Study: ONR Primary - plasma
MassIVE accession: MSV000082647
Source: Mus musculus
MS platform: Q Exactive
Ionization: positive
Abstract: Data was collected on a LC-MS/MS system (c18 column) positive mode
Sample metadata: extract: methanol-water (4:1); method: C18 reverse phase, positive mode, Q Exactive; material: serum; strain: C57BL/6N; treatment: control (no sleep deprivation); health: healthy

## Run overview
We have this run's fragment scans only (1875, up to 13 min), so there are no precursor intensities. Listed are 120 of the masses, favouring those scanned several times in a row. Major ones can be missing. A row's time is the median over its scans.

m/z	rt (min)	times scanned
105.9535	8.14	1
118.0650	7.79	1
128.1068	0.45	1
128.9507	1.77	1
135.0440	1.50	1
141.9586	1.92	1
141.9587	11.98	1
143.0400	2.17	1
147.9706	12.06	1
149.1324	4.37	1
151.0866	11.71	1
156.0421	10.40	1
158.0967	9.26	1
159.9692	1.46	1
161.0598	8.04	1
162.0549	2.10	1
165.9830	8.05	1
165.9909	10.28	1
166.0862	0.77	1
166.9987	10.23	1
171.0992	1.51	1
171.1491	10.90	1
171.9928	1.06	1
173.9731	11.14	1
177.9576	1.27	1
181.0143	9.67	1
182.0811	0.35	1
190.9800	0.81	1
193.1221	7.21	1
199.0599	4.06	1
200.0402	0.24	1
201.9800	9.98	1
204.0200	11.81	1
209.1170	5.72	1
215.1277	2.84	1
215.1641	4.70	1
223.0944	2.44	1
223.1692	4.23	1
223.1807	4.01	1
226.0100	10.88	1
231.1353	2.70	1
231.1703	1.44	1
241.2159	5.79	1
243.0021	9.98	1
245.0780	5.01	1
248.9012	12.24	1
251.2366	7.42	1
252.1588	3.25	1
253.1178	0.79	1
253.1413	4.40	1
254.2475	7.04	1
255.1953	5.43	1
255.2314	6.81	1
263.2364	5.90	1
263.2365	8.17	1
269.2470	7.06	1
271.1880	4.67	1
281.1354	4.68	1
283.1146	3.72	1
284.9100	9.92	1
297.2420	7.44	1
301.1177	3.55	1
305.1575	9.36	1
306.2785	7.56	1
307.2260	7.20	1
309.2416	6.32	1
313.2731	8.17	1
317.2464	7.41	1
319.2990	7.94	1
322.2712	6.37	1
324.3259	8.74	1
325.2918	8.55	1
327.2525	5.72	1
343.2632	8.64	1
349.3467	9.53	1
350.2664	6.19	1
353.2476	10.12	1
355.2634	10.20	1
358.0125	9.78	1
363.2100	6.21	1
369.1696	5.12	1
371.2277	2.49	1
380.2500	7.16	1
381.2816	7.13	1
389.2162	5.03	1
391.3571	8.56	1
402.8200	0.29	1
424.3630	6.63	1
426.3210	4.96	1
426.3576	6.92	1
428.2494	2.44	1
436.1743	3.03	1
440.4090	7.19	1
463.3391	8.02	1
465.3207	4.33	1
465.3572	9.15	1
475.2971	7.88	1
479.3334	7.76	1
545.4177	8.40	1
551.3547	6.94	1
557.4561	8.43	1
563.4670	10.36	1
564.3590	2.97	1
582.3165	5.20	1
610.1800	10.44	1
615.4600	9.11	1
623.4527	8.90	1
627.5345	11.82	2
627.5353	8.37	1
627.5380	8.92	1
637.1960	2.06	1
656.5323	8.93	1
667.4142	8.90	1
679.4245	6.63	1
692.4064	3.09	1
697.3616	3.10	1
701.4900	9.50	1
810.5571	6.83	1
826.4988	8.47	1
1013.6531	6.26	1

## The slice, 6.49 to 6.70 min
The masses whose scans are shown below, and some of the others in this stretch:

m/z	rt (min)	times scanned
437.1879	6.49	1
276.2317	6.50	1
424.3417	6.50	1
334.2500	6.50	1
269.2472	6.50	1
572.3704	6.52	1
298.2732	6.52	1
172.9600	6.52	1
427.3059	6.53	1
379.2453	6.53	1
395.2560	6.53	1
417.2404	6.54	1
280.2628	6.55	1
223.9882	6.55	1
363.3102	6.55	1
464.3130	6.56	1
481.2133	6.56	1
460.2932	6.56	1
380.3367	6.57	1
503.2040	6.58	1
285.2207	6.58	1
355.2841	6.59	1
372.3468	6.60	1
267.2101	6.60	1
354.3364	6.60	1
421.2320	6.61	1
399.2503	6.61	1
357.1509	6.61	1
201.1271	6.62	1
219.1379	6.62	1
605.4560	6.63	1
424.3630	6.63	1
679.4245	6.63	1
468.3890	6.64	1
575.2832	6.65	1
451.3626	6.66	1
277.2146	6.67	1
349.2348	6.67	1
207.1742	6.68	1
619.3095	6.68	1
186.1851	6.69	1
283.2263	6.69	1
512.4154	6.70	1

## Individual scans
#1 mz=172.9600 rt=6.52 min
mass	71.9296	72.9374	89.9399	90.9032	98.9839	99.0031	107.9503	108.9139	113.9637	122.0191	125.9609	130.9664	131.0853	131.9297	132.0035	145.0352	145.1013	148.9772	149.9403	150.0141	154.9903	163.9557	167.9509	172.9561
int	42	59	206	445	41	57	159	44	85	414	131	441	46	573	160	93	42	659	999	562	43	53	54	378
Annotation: Reads as inorganic or metal-containing ion. Estimated probability 0.80.

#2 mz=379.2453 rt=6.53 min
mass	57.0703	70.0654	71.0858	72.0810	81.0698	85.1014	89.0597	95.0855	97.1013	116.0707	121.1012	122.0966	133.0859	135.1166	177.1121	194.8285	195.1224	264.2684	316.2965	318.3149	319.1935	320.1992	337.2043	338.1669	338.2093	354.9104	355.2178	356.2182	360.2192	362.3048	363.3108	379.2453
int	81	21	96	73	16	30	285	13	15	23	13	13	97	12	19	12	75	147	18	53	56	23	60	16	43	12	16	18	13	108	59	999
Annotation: Best ion formula, uncertain: C20H36NaO5+. This ion alone may not settle the call. Estimated probability 0.64.
Peak formulas, by exact mass: m/z 379.2453 C20H36NaO5+ precursor; m/z 195.1224 C8H19O5+; m/z 135.1166 C10H15+; m/z 121.1012 C9H13+; m/z 97.1013 C7H13+; m/z 95.0855 C7H11+; m/z 85.1014 C6H13+; m/z 81.0698 C6H9+; m/z 71.0858 C5H11+; m/z 57.0703 C4H9+

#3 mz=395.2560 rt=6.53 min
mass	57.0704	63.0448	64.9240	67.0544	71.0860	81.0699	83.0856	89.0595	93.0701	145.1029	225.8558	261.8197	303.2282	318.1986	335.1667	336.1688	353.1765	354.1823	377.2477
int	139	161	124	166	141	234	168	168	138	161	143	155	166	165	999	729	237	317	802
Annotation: Best ion formula, uncertain: C21H40KO4+. This ion alone may not settle the call.

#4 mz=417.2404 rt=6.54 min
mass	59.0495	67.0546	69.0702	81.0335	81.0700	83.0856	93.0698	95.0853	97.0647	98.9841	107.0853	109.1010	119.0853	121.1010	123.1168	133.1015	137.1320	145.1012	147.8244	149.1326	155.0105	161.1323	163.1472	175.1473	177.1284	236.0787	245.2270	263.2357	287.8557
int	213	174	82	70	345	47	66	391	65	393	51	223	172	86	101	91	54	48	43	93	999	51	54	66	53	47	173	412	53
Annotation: Best ion formula, uncertain: C21H38O6P+. Estimated probability 0.64.
Structure candidates for C21H37O6P [M+H]+, most likely first: CPA(18:2(9Z,12Z)/0:0), CCCCCC=CCC=CCCCCCCCC(=O)OCC1COP(=O)(O)O1, p=0.43; none of these, p=0.57
Peak formulas, by exact mass: m/z 245.2270 C18H29+; m/z 175.1473 C13H19+; m/z 163.1472 C12H19+; m/z 161.1323 C12H17+; m/z 155.0105 C3H8O5P+; m/z 149.1326 C11H17+; m/z 145.1012 C11H13+; m/z 137.1320 C10H17+; m/z 133.1015 C10H13+; m/z 123.1168 C9H15+; m/z 121.1010 C9H13+; m/z 119.0853 C9H11+; m/z 109.1010 C8H13+; m/z 107.0853 C8H11+; m/z 98.9841 H4O4P+; m/z 97.0647 C6H9O+; m/z 95.0853 C7H11+; m/z 93.0698 C7H9+; m/z 83.0856 C6H11+; m/z 81.0700 C6H9+; m/z 81.0335 C5H5O+; m/z 69.0702 C5H9+; m/z 67.0546 C5H7+; m/z 59.0495 C3H7O+

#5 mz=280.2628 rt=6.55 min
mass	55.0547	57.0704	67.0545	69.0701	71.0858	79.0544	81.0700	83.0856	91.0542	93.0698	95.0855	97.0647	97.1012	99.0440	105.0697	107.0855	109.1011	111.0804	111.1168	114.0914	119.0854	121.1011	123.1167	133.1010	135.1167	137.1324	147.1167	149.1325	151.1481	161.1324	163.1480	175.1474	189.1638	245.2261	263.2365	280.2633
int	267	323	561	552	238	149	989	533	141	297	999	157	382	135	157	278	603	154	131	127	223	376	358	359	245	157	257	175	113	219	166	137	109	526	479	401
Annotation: The ion is C18H34NO+. Estimated probability 1.00. Likely class: Fatty Acyls.
Peak formulas, by exact mass: m/z 280.2633 C18H34NO+ precursor; m/z 263.2365 C18H31O+ (NH3 lost); m/z 245.2261 C18H29+ (H2O + NH3 lost); m/z 163.1480 C12H19+; m/z 151.1481 C11H19+; m/z 149.1325 C11H17+; m/z 147.1167 C11H15+; m/z 137.1324 C10H17+; m/z 135.1167 C10H15+; m/z 133.1010 C10H13+; m/z 123.1167 C9H15+; m/z 121.1011 C9H13+; m/z 119.0854 C9H11+; m/z 114.0914 C6H12NO+; m/z 111.1168 C8H15+; m/z 111.0804 C7H11O+; m/z 109.1011 C8H13+; m/z 107.0855 C8H11+; m/z 105.0697 C8H9+; m/z 97.1012 C7H13+; m/z 97.0647 C6H9O+; m/z 95.0855 C7H11+; m/z 93.0698 C7H9+; m/z 91.0542 C7H7+; m/z 83.0856 C6H11+; m/z 81.0700 C6H9+; m/z 79.0544 C6H7+; m/z 71.0858 C5H11+; m/z 69.0701 C5H9+; m/z 67.0545 C5H7+; m/z 57.0704 C4H9+; m/z 55.0547 C4H7+

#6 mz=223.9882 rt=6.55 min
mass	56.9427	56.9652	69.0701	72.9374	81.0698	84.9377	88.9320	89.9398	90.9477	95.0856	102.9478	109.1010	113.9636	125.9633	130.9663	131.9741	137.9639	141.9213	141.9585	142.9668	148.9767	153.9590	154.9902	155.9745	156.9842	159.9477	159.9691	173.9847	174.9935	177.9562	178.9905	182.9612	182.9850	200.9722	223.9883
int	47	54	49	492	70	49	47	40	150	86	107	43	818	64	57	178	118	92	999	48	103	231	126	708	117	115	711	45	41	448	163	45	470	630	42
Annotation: Reads as inorganic or metal-containing ion. Estimated probability 0.80.

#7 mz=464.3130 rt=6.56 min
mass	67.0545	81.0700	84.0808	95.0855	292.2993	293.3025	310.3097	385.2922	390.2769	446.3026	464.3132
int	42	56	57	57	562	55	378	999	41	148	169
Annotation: The ion is C23H47NO6P+. Estimated probability 1.00.
Peak formulas, by exact mass: m/z 464.3132 C23H47NO6P+ precursor; m/z 446.3026 C23H45NO5P+ (H2O lost); m/z 390.2769 C20H41NO4P+ (C3H6O2 lost); m/z 310.3097 C20H40NO+; m/z 292.2993 C20H38N+; m/z 95.0855 C7H11+; m/z 84.0808 C5H10N+; m/z 81.0700 C6H9+; m/z 67.0545 C5H7+

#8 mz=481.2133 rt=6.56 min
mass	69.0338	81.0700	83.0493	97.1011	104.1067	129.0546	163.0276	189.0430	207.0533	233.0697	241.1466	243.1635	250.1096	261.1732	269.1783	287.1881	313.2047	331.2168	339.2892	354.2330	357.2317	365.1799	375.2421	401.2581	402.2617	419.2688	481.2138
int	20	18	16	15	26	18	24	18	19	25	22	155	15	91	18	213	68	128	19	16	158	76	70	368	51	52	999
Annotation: Precursor loses SO3 to 401.2581. Fragments with one fitting formula: 104.1067 C5H14NO+, 81.0700 C6H9+, 69.0338 C4H5O+.

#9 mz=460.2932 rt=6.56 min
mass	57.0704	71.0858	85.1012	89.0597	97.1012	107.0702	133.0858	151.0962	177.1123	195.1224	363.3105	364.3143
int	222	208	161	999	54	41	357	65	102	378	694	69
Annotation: [M+NH4]+ of C20H42O8S; a weak lead is CCCCCCCCCCCCOCCOCCOCCOCCOS(=O)(=O)O or something close to it. Estimated probability 0.56. Likely class: Organic sulfuric acids and derivatives.
Peak formulas, by exact mass: m/z 363.3105 C20H43O5+ (H3NO3S lost); m/z 195.1224 C8H19O5+; m/z 177.1123 C8H17O4+; m/z 151.0962 C6H15O4+; m/z 133.0858 C6H13O3+; m/z 107.0702 C4H11O3+; m/z 97.1012 C7H13+; m/z 89.0597 C4H9O2+; m/z 85.1012 C6H13+; m/z 71.0858 C5H11+; m/z 57.0704 C4H9+

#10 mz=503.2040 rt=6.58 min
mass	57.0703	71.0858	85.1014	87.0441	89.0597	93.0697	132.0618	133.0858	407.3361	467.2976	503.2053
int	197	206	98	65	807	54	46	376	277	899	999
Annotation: Fragments with one fitting formula: 133.0858 C6H13O3+, 93.0697 C7H9+, 89.0597 C4H9O2+, 87.0441 C4H7O2+, 85.1014 C6H13+, 71.0858 C5H11+, 57.0703 C4H9+.

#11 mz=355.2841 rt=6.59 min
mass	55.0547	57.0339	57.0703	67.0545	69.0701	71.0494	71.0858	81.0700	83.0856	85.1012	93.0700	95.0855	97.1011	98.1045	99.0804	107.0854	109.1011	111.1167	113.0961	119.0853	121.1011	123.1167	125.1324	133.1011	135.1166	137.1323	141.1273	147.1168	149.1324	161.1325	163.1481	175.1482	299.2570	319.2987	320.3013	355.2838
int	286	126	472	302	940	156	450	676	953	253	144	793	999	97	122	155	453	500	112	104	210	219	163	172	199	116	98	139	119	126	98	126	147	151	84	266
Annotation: C21H39O4+; most likely C21H38O4 as [M+H]+. No structure assigned. Estimated probability 0.92.
Peak formulas, by exact mass: m/z 355.2838 C21H39O4+ precursor; m/z 299.2570 C18H35O3+ (C3H4O lost); m/z 175.1482 C13H19+; m/z 163.1481 C12H19+; m/z 161.1325 C12H17+; m/z 149.1324 C11H17+; m/z 147.1168 C11H15+; m/z 141.1273 C9H17O+; m/z 137.1323 C10H17+; m/z 135.1166 C10H15+; m/z 133.1011 C10H13+; m/z 125.1324 C9H17+; m/z 123.1167 C9H15+; m/z 121.1011 C9H13+; m/z 119.0853 C9H11+; m/z 113.0961 C7H13O+; m/z 111.1167 C8H15+; m/z 109.1011 C8H13+; m/z 107.0854 C8H11+; m/z 99.0804 C6H11O+; m/z 97.1011 C7H13+; m/z 95.0855 C7H11+; m/z 93.0700 C7H9+; m/z 85.1012 C6H13+; m/z 83.0856 C6H11+; m/z 81.0700 C6H9+; m/z 71.0858 C5H11+; m/z 71.0494 C4H7O+; m/z 69.0701 C5H9+; m/z 67.0545 C5H7+; m/z 57.0703 C4H9+; m/z 57.0339 C3H5O+; m/z 55.0547 C4H7+

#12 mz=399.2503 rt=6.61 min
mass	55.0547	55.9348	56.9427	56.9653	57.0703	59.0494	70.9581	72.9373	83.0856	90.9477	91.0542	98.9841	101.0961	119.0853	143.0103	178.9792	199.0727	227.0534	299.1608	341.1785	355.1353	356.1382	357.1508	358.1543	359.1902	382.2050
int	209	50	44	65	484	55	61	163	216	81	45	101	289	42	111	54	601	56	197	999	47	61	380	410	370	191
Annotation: Tentatively Tri(butoxyethyl)phosphate, CCCCOCCOP(=O)(OCCOCCCC)OCCOCCCC (C18H39O7P, [M+H]+). Much of the strong signal is not assigned to this ion.

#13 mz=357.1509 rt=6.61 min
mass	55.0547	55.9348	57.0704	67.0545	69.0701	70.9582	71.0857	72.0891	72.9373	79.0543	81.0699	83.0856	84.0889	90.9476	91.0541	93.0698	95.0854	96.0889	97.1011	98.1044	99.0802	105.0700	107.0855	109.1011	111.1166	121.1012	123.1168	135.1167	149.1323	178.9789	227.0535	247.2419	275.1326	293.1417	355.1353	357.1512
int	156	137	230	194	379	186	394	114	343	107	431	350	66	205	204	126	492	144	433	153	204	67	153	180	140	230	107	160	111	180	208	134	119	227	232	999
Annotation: Formula candidates: C16H26ClN4OS+ 0.08. Fragments with one fitting formula: 149.1323 C11H17+, 135.1167 C10H15+, 123.1168 C9H15+, 121.1012 C9H13+, 111.1166 C8H15+, 109.1011 C8H13+, 107.0855 C8H11+, 105.0700 C8H9+, 99.0802 C6H11O+, 97.1011 C7H13+, 95.0854 C7H11+, 93.0698 C7H9+, 91.0541 C7H7+, 83.0856 C6H11+, 81.0699 C6H9+, 79.0543 C6H7+, 71.0857 C5H11+, 69.0701 C5H9+, 67.0545 C5H7+, 57.0704 C4H9+, 55.0547 C4H7+.

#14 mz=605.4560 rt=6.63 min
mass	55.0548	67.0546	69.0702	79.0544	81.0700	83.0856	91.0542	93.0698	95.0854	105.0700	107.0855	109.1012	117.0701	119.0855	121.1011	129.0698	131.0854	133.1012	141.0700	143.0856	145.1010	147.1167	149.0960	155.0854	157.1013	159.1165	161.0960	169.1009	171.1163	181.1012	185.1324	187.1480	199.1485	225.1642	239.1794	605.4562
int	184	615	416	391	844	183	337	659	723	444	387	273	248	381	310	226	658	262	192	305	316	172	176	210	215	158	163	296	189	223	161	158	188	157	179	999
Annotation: Best ion formula, uncertain: C40H61O4+.
Peak formulas, by exact mass: m/z 605.4562 C40H61O4+ precursor; m/z 239.1794 C18H23+; m/z 225.1642 C17H21+; m/z 199.1485 C15H19+; m/z 187.1480 C14H19+; m/z 185.1324 C14H17+; m/z 181.1012 C14H13+; m/z 171.1163 C13H15+; m/z 169.1009 C13H13+; m/z 161.0960 C11H13O+; m/z 159.1165 C12H15+; m/z 157.1013 C12H13+; m/z 155.0854 C12H11+; m/z 149.0960 C10H13O+; m/z 147.1167 C11H15+; m/z 145.1010 C11H13+; m/z 143.0856 C11H11+; m/z 141.0700 C11H9+; m/z 133.1012 C10H13+; m/z 131.0854 C10H11+; m/z 129.0698 C10H9+; m/z 121.1011 C9H13+; m/z 119.0855 C9H11+; m/z 117.0701 C9H9+; m/z 109.1012 C8H13+; m/z 107.0855 C8H11+; m/z 105.0700 C8H9+; m/z 95.0854 C7H11+; m/z 93.0698 C7H9+; m/z 91.0542 C7H7+; m/z 83.0856 C6H11+; m/z 81.0700 C6H9+; m/z 79.0544 C6H7+; m/z 69.0702 C5H9+; m/z 67.0546 C5H7+; m/z 55.0548 C4H7+

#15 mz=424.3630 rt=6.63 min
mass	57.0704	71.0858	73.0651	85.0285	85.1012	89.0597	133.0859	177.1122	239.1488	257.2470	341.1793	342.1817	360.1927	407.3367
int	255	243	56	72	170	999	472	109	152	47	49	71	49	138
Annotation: [M+NH4]+ of C22H46O6; a weak lead is Laureth-5, CCCCCCCCCCCCOCCOCCOCCOCCOCCO or something close to it. Estimated probability 0.68. Likely class: Organooxygen compounds.
Peak formulas, by exact mass: m/z 407.3367 C22H47O6+ (NH3 lost); m/z 239.1488 C10H23O6+; m/z 85.1012 C6H13+; m/z 85.0285 C4H5O2+; m/z 73.0651 C4H9O+; m/z 71.0858 C5H11+; m/z 57.0704 C4H9+

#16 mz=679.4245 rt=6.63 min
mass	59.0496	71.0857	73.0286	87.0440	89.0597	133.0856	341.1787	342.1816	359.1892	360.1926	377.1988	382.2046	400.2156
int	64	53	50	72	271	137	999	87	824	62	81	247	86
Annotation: Fragments with one fitting formula: 133.0856 C6H13O3+, 89.0597 C4H9O2+, 87.0440 C4H7O2+, 71.0857 C5H11+, 59.0496 C3H7O+.

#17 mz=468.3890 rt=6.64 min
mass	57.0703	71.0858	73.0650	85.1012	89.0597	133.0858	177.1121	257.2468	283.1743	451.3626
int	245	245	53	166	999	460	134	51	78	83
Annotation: [M+NH4]+ of C24H50O7; a weak lead is Hexaethylene glycol monododecyl ether, CCCCCCCCCCCCOCCOCCOCCOCCOCCOCCO or something close to it. Estimated probability 0.57.
Peak formulas, by exact mass: m/z 451.3626 C24H51O7+ (NH3 lost); m/z 283.1743 C12H27O7+; m/z 257.2468 C16H33O2+; m/z 85.1012 C6H13+; m/z 73.0650 C4H9O+; m/z 71.0858 C5H11+; m/z 57.0703 C4H9+

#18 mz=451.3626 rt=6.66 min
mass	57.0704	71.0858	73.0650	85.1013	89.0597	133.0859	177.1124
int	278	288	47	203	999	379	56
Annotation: Comes out with scan 17, and the two masses fit one molecule, C24H50O7, as [M+NH4]+ there and [M+H]+ here. The ion is then C24H51O7+.
Peak formulas, by exact mass: m/z 85.1013 C6H13+; m/z 73.0650 C4H9O+; m/z 71.0858 C5H11+; m/z 57.0704 C4H9+

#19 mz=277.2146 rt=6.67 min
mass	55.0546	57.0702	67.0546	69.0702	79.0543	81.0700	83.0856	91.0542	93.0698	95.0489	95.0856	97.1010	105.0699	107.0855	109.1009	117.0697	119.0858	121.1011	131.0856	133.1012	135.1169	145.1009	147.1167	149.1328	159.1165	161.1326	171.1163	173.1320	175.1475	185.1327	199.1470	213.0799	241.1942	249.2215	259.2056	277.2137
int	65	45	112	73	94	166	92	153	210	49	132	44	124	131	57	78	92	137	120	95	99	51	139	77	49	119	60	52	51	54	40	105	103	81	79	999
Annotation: C18H28O2, seen as [M+H]+: FA 18:4.
Peak formulas, by exact mass: m/z 277.2137 C18H29O2+ precursor; m/z 259.2056 C18H27O+ (H2O lost); m/z 241.1942 C18H25+ (2 H2O lost); m/z 175.1475 C13H19+; m/z 161.1326 C12H17+; m/z 159.1165 C12H15+; m/z 149.1328 C11H17+; m/z 147.1167 C11H15+; m/z 145.1009 C11H13+; m/z 135.1169 C10H15+; m/z 133.1012 C10H13+; m/z 131.0856 C10H11+; m/z 121.1011 C9H13+; m/z 119.0858 C9H11+; m/z 117.0697 C9H9+; m/z 109.1009 C8H13+; m/z 107.0855 C8H11+; m/z 105.0699 C8H9+; m/z 97.1010 C7H13+; m/z 95.0856 C7H11+; m/z 95.0489 C6H7O+; m/z 93.0698 C7H9+; m/z 91.0542 C7H7+; m/z 83.0856 C6H11+; m/z 81.0700 C6H9+; m/z 79.0543 C6H7+; m/z 69.0702 C5H9+; m/z 67.0546 C5H7+; m/z 57.0702 C4H9+; m/z 55.0546 C4H7+

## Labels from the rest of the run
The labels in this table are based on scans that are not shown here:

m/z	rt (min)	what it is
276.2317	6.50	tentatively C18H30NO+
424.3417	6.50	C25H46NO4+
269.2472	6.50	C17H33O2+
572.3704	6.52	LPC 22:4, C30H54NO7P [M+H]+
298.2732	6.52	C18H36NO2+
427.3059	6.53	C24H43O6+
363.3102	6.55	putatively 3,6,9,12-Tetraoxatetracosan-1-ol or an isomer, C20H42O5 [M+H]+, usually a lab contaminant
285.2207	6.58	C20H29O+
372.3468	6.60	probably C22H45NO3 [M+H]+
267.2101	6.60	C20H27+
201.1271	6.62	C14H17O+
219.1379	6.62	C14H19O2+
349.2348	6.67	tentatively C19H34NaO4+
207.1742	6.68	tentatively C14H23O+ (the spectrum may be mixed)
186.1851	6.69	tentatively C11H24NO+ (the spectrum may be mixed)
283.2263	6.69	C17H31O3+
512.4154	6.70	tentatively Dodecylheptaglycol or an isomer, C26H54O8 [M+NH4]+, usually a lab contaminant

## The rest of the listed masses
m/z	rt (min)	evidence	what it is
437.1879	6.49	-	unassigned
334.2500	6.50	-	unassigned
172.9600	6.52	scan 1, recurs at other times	probably an inorganic or metal-containing ion (perhaps background, or a peak's tail)
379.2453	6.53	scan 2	tentatively C20H36NaO5+
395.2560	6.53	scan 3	tentatively C21H40KO4+
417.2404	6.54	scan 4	tentatively C21H38O6P+
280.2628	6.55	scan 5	C18H34NO+
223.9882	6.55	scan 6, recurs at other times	probably an inorganic or metal-containing ion (perhaps background, or a peak's tail)
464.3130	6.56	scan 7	C23H47NO6P+
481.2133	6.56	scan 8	unassigned
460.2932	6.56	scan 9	tentatively CCCCCCCCCCCCOCCOCCOCCOCCOS(=O)(=O)O or an isomer, C20H42O8S [M+NH4]+, usually a lab contaminant
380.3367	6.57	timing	probably [M+NH4]+ of the molecule that gives 363.3102 (putatively 3,6,9,12-Tetraoxatetracosan-1-ol or an isomer), usually a lab contaminant
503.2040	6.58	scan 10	unassigned
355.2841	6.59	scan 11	probably C21H38O4 [M+H]+
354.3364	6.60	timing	probably [M+H-H2O]+ of the molecule that gives 372.3468 (C22H45NO3)
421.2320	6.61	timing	probably [M+Na]+ of the molecule that gives 399.2503 (tentatively Tri(butoxyethyl)phosphate), usually a lab contaminant
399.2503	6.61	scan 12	tentatively Tri(butoxyethyl)phosphate, C18H39O7P [M+H]+ (the spectrum may be mixed), usually a lab contaminant
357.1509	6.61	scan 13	unassigned
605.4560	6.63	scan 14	tentatively C40H61O4+
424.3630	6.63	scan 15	tentatively Laureth-5 or an isomer, C22H46O6 [M+NH4]+, usually a lab contaminant
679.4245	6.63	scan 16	unassigned
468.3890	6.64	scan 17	tentatively Hexaethylene glycol monododecyl ether or an isomer, C24H50O7 [M+NH4]+, usually a lab contaminant
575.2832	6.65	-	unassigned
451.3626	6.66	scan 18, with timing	probably [M+H]+ of the molecule that gives 468.3890 (tentatively Hexaethylene glycol monododecyl ether or an isomer), usually a lab contaminant
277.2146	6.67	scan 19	putatively FA 18:4, C18H28O2 [M+H]+
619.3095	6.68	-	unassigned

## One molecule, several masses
- At 6.55 min, 2 masses probably come from one molecule, putatively 3,6,9,12-Tetraoxatetracosan-1-ol or an isomer (C20H42O5), usually a lab contaminant: 363.3102 [M+H]+ and 380.3367 [M+NH4]+.
- At 6.60 min, 2 masses probably come from one molecule, C22H45NO3: 372.3468 [M+H]+ and 354.3364 [M+H-H2O]+.
- At 6.61 min, 2 masses probably come from one molecule, tentatively Tri(butoxyethyl)phosphate (C18H39O7P), usually a lab contaminant: 399.2503 [M+H]+ and 421.2320 [M+Na]+.
- At 6.64 min, 2 masses probably come from one molecule, tentatively Hexaethylene glycol monododecyl ether or an isomer (C24H50O7), usually a lab contaminant: 468.3890 [M+NH4]+ and 451.3626 [M+H]+.